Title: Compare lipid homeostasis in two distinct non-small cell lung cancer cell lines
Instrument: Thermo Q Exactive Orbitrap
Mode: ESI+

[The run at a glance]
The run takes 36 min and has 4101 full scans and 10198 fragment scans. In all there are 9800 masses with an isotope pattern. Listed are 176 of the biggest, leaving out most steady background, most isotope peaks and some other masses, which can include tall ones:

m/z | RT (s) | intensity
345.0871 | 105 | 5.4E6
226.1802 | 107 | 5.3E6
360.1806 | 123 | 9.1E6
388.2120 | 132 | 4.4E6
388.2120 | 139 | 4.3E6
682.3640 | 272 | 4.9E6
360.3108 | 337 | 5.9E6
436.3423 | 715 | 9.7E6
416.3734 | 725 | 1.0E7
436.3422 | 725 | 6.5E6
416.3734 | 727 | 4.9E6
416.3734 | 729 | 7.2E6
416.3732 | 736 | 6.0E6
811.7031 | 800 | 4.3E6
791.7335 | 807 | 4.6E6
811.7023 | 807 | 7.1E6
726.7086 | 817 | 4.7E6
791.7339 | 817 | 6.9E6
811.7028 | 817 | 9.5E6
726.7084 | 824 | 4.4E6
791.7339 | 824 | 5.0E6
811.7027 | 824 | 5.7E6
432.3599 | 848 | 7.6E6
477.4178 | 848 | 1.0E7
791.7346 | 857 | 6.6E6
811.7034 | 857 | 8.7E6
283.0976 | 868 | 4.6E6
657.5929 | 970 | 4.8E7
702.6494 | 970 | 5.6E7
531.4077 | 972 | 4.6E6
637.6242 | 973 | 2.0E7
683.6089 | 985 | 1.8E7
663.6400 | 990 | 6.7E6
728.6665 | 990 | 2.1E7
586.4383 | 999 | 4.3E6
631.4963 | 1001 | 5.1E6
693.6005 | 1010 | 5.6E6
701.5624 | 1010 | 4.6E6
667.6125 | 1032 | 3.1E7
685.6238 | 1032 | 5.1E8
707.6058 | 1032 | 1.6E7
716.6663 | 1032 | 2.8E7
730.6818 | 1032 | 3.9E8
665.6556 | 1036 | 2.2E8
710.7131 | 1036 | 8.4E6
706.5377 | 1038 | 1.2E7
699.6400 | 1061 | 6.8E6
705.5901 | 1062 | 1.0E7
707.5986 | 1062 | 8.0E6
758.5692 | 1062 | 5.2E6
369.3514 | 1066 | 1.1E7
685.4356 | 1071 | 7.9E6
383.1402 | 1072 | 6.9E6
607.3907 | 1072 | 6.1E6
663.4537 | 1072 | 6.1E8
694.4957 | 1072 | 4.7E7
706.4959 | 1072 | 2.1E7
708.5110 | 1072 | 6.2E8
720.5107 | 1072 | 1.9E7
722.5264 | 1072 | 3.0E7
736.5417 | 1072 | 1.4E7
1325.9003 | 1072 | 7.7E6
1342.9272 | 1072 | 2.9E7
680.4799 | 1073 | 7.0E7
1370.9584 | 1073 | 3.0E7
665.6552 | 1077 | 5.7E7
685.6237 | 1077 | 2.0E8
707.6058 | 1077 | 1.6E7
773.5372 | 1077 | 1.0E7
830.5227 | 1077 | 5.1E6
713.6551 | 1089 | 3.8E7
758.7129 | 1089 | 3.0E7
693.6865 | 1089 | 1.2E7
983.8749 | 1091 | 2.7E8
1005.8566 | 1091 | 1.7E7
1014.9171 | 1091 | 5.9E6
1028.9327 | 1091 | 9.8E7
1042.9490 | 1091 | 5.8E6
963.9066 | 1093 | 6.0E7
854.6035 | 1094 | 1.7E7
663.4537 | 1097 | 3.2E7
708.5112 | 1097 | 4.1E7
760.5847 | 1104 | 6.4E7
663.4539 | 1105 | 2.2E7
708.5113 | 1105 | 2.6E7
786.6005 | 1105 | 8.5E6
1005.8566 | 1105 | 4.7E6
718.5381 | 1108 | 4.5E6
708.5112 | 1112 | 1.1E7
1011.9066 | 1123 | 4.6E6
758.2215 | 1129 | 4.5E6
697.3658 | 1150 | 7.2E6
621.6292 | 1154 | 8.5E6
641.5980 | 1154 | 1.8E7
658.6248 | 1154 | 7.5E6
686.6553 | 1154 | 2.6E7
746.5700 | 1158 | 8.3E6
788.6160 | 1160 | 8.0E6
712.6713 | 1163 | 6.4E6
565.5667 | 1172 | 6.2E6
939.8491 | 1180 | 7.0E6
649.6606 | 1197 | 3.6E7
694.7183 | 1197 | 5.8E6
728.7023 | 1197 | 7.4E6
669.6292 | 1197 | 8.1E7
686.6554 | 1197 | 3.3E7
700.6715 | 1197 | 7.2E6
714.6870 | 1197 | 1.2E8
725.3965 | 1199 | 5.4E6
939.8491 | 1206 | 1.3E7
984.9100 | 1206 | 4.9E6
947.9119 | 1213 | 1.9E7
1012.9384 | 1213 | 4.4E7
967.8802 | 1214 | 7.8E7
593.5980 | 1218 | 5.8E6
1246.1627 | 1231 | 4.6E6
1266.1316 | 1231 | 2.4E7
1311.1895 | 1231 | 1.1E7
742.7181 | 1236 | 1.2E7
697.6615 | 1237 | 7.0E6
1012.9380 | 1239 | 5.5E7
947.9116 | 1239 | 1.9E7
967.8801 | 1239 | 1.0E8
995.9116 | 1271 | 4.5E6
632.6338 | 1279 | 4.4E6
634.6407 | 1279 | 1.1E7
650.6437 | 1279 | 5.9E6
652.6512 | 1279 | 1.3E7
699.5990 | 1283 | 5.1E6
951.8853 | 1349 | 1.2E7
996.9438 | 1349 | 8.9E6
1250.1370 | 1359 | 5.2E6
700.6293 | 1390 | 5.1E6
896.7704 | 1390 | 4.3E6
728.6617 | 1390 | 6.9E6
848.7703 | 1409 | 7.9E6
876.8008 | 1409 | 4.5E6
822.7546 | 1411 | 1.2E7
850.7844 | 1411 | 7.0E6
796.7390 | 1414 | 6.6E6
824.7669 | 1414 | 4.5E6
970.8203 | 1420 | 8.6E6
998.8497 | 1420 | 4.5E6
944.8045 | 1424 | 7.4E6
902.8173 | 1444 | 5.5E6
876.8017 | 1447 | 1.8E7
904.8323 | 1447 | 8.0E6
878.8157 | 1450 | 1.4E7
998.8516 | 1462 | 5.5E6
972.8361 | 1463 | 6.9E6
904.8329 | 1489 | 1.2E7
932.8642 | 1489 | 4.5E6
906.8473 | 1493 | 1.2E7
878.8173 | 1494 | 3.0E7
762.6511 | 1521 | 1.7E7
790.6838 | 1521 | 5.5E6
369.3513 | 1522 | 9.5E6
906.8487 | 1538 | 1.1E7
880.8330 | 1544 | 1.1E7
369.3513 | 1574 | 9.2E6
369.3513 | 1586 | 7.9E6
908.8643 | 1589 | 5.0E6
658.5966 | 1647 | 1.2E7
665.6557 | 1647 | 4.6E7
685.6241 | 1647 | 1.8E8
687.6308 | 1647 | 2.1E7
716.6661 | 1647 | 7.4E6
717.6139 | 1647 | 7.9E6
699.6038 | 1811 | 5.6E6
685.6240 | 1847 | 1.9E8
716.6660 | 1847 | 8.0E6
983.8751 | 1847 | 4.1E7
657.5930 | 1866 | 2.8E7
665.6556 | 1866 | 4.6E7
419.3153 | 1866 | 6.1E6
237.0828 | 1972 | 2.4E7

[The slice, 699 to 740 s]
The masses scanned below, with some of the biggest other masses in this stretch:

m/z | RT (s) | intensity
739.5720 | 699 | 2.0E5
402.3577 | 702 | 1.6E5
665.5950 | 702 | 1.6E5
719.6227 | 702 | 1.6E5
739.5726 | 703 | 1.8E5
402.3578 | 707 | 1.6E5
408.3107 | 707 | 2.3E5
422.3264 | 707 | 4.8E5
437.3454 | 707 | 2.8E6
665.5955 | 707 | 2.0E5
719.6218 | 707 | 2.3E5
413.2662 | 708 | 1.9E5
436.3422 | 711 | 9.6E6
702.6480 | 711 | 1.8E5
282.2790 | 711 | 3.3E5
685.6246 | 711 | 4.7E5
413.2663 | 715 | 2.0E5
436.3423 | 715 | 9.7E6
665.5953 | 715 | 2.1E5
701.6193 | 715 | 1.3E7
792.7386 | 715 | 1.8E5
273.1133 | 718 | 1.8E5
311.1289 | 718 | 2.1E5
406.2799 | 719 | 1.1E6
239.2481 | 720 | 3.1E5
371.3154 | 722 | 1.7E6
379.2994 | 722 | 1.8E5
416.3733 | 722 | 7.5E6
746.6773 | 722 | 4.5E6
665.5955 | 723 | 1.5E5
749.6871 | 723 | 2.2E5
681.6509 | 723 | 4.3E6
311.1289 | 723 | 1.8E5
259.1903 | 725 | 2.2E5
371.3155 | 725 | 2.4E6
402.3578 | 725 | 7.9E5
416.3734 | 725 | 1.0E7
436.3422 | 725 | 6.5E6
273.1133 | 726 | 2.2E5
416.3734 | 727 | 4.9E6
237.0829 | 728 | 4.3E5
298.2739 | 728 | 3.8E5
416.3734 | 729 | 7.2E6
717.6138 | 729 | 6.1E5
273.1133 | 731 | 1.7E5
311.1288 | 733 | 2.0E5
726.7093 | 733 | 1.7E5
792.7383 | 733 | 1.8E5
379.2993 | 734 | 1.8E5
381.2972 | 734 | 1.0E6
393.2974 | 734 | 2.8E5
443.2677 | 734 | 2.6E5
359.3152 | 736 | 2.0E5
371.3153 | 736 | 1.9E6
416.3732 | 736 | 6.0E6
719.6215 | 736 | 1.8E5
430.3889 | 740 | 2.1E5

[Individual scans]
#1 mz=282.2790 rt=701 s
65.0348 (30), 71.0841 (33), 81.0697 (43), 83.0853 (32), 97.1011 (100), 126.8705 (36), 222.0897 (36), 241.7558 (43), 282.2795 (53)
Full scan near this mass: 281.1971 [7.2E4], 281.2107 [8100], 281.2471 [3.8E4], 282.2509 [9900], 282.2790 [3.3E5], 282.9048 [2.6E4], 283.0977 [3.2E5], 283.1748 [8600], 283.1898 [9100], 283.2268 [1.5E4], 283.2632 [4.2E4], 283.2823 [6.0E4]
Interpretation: Composition C18H36NO+; not identified further.

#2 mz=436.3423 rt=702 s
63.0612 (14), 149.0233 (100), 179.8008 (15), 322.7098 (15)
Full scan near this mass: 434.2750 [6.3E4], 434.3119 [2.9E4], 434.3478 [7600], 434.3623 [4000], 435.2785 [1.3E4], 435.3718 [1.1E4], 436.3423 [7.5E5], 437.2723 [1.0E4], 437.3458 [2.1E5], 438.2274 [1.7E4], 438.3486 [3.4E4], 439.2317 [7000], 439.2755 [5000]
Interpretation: Tentative composition C26H46NO4+. Confidence 0.64. Class: Benzene and substituted derivatives.
Peaks:
  149.0233 = C8H5O3+

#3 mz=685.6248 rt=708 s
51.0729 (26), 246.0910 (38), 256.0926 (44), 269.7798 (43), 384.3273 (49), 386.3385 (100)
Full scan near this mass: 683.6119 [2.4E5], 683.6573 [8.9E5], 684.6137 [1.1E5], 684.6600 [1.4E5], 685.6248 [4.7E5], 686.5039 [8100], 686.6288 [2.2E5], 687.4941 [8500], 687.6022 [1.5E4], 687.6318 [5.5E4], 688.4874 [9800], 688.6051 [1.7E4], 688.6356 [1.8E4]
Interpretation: Tentative composition C44H81N2O3+. A better scan would help confirm this.

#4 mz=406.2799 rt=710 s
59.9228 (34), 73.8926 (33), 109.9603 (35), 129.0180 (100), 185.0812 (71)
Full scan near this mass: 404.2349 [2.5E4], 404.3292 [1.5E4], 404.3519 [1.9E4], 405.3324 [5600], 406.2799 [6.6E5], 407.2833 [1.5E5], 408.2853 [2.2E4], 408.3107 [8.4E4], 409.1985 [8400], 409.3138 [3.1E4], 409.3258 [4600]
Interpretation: Tentative composition C20H40NO7+. A better scan would help confirm this. Confidence 0.72.
Possible structures for C20H36O7 [M+NH4]+ (probability):
  CCCCCCCCCCCCOC(=O)CC(O)(CC(=O)OCC)C(=O)O (0.15)
  2-hydroxy-2-(2-oxo-2-tetradecoxyethyl)butanedioic acid, CCCCCCCCCCCCCCOC(=O)CC(O)(CC(=O)O)C(=O)O (0.04)
  CCCCCCCCCOC(=O)CC(O)(CC(=O)OCCCCC)C(=O)O (0.03)
  CCCCCCOC(=O)C(O)(CC(=O)OCCCC)CC(=O)OCCCC (0.03)
  CCCCCCCCCCOC(=O)CC(O)(CC(=O)OCCCC)C(=O)O (0.03)
  other (0.72)
Peaks:
  185.0812 = C9H13O4+
  129.0180 = C5H5O4+

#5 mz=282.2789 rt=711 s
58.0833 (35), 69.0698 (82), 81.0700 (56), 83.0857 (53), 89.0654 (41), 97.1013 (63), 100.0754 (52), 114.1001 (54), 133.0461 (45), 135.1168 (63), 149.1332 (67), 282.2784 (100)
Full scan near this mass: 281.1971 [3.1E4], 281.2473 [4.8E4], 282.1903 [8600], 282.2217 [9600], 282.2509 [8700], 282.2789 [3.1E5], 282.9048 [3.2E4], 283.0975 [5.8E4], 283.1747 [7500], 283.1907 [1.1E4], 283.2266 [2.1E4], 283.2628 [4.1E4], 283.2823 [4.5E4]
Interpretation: Composition C18H36NO+; not identified further. Confidence 0.98.
Peaks:
  282.2784 = C18H36NO+ (precursor)
  149.1332 = C11H17+
  135.1168 = C10H15+
  100.0754 = C5H10NO+
  97.1013 = C7H13+
  83.0857 = C6H11+
  81.0700 = C6H9+
  69.0698 = C5H9+

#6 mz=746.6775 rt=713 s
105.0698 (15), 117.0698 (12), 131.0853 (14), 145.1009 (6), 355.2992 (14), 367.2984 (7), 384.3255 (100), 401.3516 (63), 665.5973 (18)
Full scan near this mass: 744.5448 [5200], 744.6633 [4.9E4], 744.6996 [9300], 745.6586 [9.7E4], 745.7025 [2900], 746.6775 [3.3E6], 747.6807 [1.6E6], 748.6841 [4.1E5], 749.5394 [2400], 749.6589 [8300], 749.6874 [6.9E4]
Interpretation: Small ions: 145.1009 C11H13+, 131.0853 C10H11+, 117.0698 C9H9+, 105.0698 C8H9+.

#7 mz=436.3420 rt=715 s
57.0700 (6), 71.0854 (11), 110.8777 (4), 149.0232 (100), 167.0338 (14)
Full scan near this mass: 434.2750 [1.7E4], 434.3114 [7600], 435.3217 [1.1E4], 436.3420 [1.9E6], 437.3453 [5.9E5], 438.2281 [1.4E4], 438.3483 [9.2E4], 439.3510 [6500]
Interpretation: Ion C26H46NO4+, likely [M+NH4]+ of C26H42O4; structure open. Confidence 0.93. Class: Benzene and substituted derivatives.
Possible structures for C26H42O4 [M+NH4]+ (probability):
  Dinonyl phthalate, CCCCCCCCCOC(=O)c1ccccc1C(=O)OCCCCCCCCC (0.11)
  Octyl decyl phthalate, CCCCCCCCCCOC(=O)c1ccccc1C(=O)OCCCCCCCC (0.05)
  1-O-heptyl 2-O-undecyl benzene-1,2-dicarboxylate, CCCCCCCCCCCOC(=O)c1ccccc1C(=O)OCCCCCCC (0.04)
  bis(2-ethylheptyl) benzene-1,2-dicarboxylate, CCCCCC(CC)COC(=O)c1ccccc1C(=O)OCC(CC)CCCCC (0.03)
  other (0.77)
Peaks:
  167.0338 = C8H7O4+
  149.0232 = C8H5O3+
  71.0854 = C5H11+
  57.0700 = C4H9+

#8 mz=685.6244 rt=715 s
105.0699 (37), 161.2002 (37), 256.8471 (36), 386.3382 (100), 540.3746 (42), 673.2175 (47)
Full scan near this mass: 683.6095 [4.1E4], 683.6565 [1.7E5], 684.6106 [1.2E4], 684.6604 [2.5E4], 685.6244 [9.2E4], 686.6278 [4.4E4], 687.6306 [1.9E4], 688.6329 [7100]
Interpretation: Tentative composition C44H81N2O3+. A better scan would help confirm this. Much of the strong signal is not assigned to this ion.

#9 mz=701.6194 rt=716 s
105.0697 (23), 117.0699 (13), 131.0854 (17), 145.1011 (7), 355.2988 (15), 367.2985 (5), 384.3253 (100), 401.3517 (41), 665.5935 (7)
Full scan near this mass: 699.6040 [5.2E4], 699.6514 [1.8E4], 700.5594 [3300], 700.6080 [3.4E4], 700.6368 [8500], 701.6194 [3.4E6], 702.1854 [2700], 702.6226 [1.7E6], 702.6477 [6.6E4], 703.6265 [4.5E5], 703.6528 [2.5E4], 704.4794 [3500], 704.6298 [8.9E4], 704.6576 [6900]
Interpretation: [M+H]+ of C44H80N2O4; a weak lead is CCCCCCC(O)CCCCCCCCCCC(=O)NCc1cccc(CNC(=O)CCCCCCCCCCC(O)CCCCCC)c1 or something close to it. Confidence 0.54. Class: Fatty Acyls.
Peaks:
  401.3517 = C26H45N2O+
  384.3253 = C26H42NO+
  367.2985 = C26H39O+
  355.2988 = C25H39O+
  145.1011 = C11H13+
  131.0854 = C10H11+
  117.0699 = C9H9+
  105.0697 = C8H9+

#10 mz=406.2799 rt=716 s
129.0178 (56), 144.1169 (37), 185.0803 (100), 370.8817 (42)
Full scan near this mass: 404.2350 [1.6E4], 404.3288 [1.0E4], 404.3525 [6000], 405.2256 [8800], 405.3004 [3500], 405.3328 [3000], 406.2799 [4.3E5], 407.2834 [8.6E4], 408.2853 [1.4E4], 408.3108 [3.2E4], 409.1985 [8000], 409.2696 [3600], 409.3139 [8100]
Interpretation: Ion C20H40NO7+, likely [M+NH4]+ of C20H36O7; structure open. Confidence 0.93. Class: Carboxylic acids and derivatives. A better scan would help confirm this.
Possible structures for C20H36O7 [M+NH4]+ (probability):
  CCCCCCOC(=O)C(O)(CC(=O)OCCCC)CC(=O)OCCCC (0.25)
  CCCCCCOC(=O)CC(O)(CC(=O)OCCCC)C(=O)OCCCC (in silico) (0.13)
  tributyl 2-ethoxypropane-1,2,3-tricarboxylate, CCCCOC(=O)CC(CC(=O)OCCCC)(OCC)C(=O)OCCCC (0.03)
  other (0.59)
Peaks:
  185.0803 = C9H13O4+
  129.0178 = C5H5O4+

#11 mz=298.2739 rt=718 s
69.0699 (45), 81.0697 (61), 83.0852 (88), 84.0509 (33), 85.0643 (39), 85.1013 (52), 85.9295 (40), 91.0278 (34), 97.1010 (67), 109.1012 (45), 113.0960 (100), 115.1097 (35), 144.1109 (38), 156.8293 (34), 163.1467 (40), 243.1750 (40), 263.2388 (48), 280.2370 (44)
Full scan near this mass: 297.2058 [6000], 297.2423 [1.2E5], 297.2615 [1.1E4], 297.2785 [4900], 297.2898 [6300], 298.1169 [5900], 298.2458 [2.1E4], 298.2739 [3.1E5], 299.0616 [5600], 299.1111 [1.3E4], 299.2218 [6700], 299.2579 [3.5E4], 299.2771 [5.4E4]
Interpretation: Composition C18H36NO2+; not identified further. Confidence 0.95.
Possible structures (probability):
  17-oxooctadecanamide, CC(=O)CCCCCCCCCCCCCCCC(N)=O as [M+H]+ (0.06)
  1-oxacyclononadec-10-en-2-one, O=C1CCCCCCCC=CCCCCCCCCO1 as [M+NH4]+ (0.05)
  N-hydroxyoctadec-9-enamide, CCCCCCCCC=CCCCCCCCC(=O)NO as [M+H]+ (0.03)
  other (0.86)
Peaks:
  113.0960 = C7H13O+
  109.1012 = C8H13+
  97.1010 = C7H13+
  85.1013 = C6H13+
  85.0643 = C5H9O+
  83.0852 = C6H11+
  81.0697 = C6H9+
  69.0699 = C5H9+

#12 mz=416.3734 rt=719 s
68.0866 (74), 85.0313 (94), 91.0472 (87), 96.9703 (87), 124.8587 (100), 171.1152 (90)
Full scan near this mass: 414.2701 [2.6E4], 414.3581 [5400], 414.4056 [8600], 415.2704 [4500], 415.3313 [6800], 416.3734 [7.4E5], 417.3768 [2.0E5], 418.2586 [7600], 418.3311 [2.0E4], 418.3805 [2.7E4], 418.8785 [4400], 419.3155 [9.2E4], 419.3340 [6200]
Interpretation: Tentative composition C24H50NO4+. Much of the strong signal is not assigned to this ion.

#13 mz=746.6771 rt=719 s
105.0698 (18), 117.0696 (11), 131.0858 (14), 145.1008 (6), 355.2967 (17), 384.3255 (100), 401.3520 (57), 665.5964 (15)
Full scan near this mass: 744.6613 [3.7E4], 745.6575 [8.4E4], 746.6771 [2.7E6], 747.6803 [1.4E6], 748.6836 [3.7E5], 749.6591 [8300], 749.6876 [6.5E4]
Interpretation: Tentative formulas, best first: C46H88N3O4+ 0.09. Small ions: 145.1008 C11H13+, 131.0858 C10H11+, 117.0696 C9H9+, 105.0698 C8H9+.

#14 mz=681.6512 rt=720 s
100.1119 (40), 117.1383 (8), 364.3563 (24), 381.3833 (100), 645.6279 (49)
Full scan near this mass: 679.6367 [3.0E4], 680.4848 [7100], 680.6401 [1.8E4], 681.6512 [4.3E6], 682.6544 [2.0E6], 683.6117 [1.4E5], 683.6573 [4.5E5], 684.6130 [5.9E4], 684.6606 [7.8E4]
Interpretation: [M+H]+ of C42H84N2O4; a weak lead is CCCCCCC(O)CCCCCCCCCCC(=O)NCCCCCCNC(=O)CCCCCCCCCCC(O)CCCCCC or something close to it. Confidence 0.51. Class: Fatty Acyls.
Peaks:
  645.6279 = C42H81N2O2+ (2 H2O lost)
  381.3833 = C24H49N2O+
  364.3563 = C24H46NO+
  117.1383 = C6H17N2+
  100.1119 = C6H14N+

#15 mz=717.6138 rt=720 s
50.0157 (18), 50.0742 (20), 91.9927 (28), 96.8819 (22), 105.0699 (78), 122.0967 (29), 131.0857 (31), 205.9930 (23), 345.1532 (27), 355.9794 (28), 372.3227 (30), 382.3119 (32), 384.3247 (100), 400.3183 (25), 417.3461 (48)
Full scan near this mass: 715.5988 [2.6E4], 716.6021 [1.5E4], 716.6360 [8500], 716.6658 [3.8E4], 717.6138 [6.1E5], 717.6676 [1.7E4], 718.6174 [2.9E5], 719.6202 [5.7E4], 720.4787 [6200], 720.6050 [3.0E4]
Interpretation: Small ions: 131.0857 C10H11+, 122.0967 C8H12N+, 105.0699 C8H9+.

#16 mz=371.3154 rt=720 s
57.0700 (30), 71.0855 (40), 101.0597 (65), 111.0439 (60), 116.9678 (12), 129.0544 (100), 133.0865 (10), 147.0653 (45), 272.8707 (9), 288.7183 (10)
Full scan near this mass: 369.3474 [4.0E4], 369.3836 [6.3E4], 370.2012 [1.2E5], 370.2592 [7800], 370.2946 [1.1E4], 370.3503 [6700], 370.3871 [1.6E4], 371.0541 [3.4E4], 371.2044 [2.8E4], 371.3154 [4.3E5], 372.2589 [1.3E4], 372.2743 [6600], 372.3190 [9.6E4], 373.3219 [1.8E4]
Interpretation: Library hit: Di(2-ethylhexyl) adipate; C22H42O4; [M+H]+; CCCCC(CC)COC(=O)CCCCC(=O)OCC(CC)CCCC. (Lipids and lipid-like molecules / Fatty Acyls).
Peaks:
  147.0653 = C6H11O4+
  129.0544 = C6H9O3+
  111.0439 = C6H7O2+
  101.0597 = C5H9O2+
  71.0855 = C5H11+
  57.0700 = C4H9+ from *CCCC

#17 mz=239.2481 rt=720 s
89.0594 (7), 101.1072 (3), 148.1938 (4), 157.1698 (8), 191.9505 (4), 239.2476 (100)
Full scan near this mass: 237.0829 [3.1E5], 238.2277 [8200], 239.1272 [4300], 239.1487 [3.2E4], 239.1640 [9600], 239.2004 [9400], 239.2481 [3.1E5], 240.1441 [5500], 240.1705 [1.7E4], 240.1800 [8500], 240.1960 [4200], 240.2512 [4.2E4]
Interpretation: Tentative composition C15H31N2+.

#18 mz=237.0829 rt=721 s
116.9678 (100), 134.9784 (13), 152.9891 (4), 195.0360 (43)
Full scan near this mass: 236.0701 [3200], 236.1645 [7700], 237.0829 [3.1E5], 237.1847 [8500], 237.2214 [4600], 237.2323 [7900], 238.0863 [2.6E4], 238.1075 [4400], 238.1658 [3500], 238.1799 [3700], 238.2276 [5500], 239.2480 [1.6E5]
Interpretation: Reads as inorganic or metal-containing ion. Confidence 0.93.

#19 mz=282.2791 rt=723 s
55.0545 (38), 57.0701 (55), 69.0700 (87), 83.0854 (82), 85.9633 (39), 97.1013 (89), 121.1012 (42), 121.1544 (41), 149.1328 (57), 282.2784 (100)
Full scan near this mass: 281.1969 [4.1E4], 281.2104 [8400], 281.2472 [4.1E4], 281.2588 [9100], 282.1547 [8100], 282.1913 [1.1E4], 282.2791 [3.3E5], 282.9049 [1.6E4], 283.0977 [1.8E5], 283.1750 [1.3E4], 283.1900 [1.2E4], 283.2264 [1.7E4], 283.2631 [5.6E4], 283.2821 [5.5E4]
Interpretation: Composition C18H36NO+; not identified further. Confidence 1.00. Class: Fatty Acyls.
Peaks:
  282.2784 = C18H36NO+ (precursor)
  149.1328 = C11H17+
  121.1012 = C9H13+
  97.1013 = C7H13+
  83.0854 = C6H11+
  69.0700 = C5H9+
  57.0701 = C4H9+
  55.0545 = C4H7+

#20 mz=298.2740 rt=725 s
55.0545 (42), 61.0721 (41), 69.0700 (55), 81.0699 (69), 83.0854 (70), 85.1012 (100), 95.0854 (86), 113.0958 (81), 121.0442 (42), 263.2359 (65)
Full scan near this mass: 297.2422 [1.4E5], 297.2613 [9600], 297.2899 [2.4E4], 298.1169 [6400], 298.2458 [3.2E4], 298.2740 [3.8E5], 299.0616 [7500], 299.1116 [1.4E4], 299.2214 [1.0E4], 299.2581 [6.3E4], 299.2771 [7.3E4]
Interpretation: Composition C18H36NO2+; not identified further. Confidence 1.00.
Peaks:
  263.2359 = C18H31O+ (H2O + NH3 lost)
  113.0958 = C7H13O+
  95.0854 = C7H11+
  85.1012 = C6H13+
  83.0854 = C6H11+
  81.0699 = C6H9+
  69.0700 = C5H9+
  55.0545 = C4H7+

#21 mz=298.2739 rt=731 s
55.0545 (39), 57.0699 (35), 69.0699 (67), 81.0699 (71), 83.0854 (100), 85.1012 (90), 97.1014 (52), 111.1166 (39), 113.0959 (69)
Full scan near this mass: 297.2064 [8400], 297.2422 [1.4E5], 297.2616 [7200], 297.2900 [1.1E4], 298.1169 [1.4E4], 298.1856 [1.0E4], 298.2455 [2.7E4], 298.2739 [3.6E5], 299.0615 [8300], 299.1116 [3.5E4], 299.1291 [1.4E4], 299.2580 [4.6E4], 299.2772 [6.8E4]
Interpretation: Composition C18H36NO2+; not identified further. Confidence 1.00.
Peaks:
  113.0959 = C7H13O+
  111.1166 = C8H15+
  97.1014 = C7H13+
  85.1012 = C6H13+
  83.0854 = C6H11+
  81.0699 = C6H9+
  69.0699 = C5H9+
  57.0699 = C4H9+
  55.0545 = C4H7+

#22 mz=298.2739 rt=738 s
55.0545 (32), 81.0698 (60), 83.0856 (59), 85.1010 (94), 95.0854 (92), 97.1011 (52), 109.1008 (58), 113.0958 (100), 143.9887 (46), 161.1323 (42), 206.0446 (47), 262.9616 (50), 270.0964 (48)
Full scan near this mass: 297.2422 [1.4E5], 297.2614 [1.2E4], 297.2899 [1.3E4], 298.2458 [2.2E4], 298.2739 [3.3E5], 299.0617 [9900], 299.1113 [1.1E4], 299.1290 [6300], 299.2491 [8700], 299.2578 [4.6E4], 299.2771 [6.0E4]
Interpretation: Composition C18H36NO2+; not identified further. Confidence 1.00. Class: Fatty Acyls.
Peaks:
  161.1323 = C12H17+
  113.0958 = C7H13O+
  109.1008 = C8H13+
  97.1011 = C7H13+
  95.0854 = C7H11+
  85.1010 = C6H13+
  83.0856 = C6H11+
  81.0698 = C6H9+
  55.0545 = C4H7+

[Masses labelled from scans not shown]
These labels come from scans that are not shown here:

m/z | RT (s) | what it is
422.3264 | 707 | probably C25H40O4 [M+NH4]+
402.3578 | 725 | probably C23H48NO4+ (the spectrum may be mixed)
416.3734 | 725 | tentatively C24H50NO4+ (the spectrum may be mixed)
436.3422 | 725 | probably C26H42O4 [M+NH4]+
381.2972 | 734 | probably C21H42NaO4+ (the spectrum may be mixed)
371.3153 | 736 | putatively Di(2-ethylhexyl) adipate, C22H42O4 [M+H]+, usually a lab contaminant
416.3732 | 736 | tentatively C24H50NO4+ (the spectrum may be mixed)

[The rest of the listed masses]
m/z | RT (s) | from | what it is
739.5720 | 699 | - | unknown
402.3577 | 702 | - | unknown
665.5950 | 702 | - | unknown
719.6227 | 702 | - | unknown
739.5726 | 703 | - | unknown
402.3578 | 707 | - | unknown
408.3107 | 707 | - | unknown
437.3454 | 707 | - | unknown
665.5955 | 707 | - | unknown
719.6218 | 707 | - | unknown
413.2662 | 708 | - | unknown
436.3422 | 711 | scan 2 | tentatively C26H46NO4+
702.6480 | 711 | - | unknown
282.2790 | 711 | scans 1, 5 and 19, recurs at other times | probably C18H36NO+ (perhaps background, or a peak's tail)
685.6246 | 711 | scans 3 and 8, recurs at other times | tentatively C44H81N2O3+ (perhaps background, or a peak's tail)
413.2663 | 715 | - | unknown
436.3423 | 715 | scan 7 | probably C26H42O4 [M+NH4]+
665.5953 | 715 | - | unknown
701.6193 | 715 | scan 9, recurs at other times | tentatively CCCCCCC(O)CCCCCCCCCCC(=O)NCc1cccc(CNC(=O)CCCCCCCCCCC(O)CCCCCC)c1 or an isomer, C44H80N2O4 [M+H]+, usually a lab contaminant (perhaps background, or a peak's tail)
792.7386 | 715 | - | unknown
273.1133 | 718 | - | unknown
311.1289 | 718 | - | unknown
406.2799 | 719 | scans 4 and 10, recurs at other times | probably C20H36O7 [M+NH4]+ (perhaps background, or a peak's tail)
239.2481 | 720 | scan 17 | tentatively C15H31N2+
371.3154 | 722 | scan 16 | putatively Di(2-ethylhexyl) adipate, C22H42O4 [M+H]+, usually a lab contaminant
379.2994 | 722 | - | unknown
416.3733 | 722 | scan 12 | tentatively C24H50NO4+ (the spectrum may be mixed)
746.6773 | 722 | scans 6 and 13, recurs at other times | unknown (perhaps background, or a peak's tail)
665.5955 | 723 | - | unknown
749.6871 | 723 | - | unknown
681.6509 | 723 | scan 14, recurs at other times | tentatively CCCCCCC(O)CCCCCCCCCCC(=O)NCCCCCCNC(=O)CCCCCCCCCCC(O)CCCCCC or an isomer, C42H84N2O4 [M+H]+, usually a lab contaminant (perhaps background, or a peak's tail)
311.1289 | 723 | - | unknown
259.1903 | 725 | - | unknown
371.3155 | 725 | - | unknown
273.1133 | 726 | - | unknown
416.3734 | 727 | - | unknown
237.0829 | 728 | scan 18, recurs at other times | probably an inorganic or metal-containing ion (perhaps background, or a peak's tail)
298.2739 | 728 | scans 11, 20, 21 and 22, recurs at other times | C18H36NO2+ (perhaps background, or a peak's tail)
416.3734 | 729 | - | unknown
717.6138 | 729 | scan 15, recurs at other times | unknown (perhaps background, or a peak's tail)
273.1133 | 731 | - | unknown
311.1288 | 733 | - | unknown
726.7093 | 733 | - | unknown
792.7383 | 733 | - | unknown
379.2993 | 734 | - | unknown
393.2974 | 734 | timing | probably [M+Na]+ of the molecule that gives 371.3153 (putatively Di(2-ethylhexyl) adipate), usually a lab contaminant
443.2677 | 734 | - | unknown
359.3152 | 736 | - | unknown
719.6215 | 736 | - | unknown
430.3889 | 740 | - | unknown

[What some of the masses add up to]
- At 736 s, 2 masses probably come from one molecule, putatively Di(2-ethylhexyl) adipate (C22H42O4), usually a lab contaminant: 371.3153 [M+H]+ and 393.2974 [M+Na]+.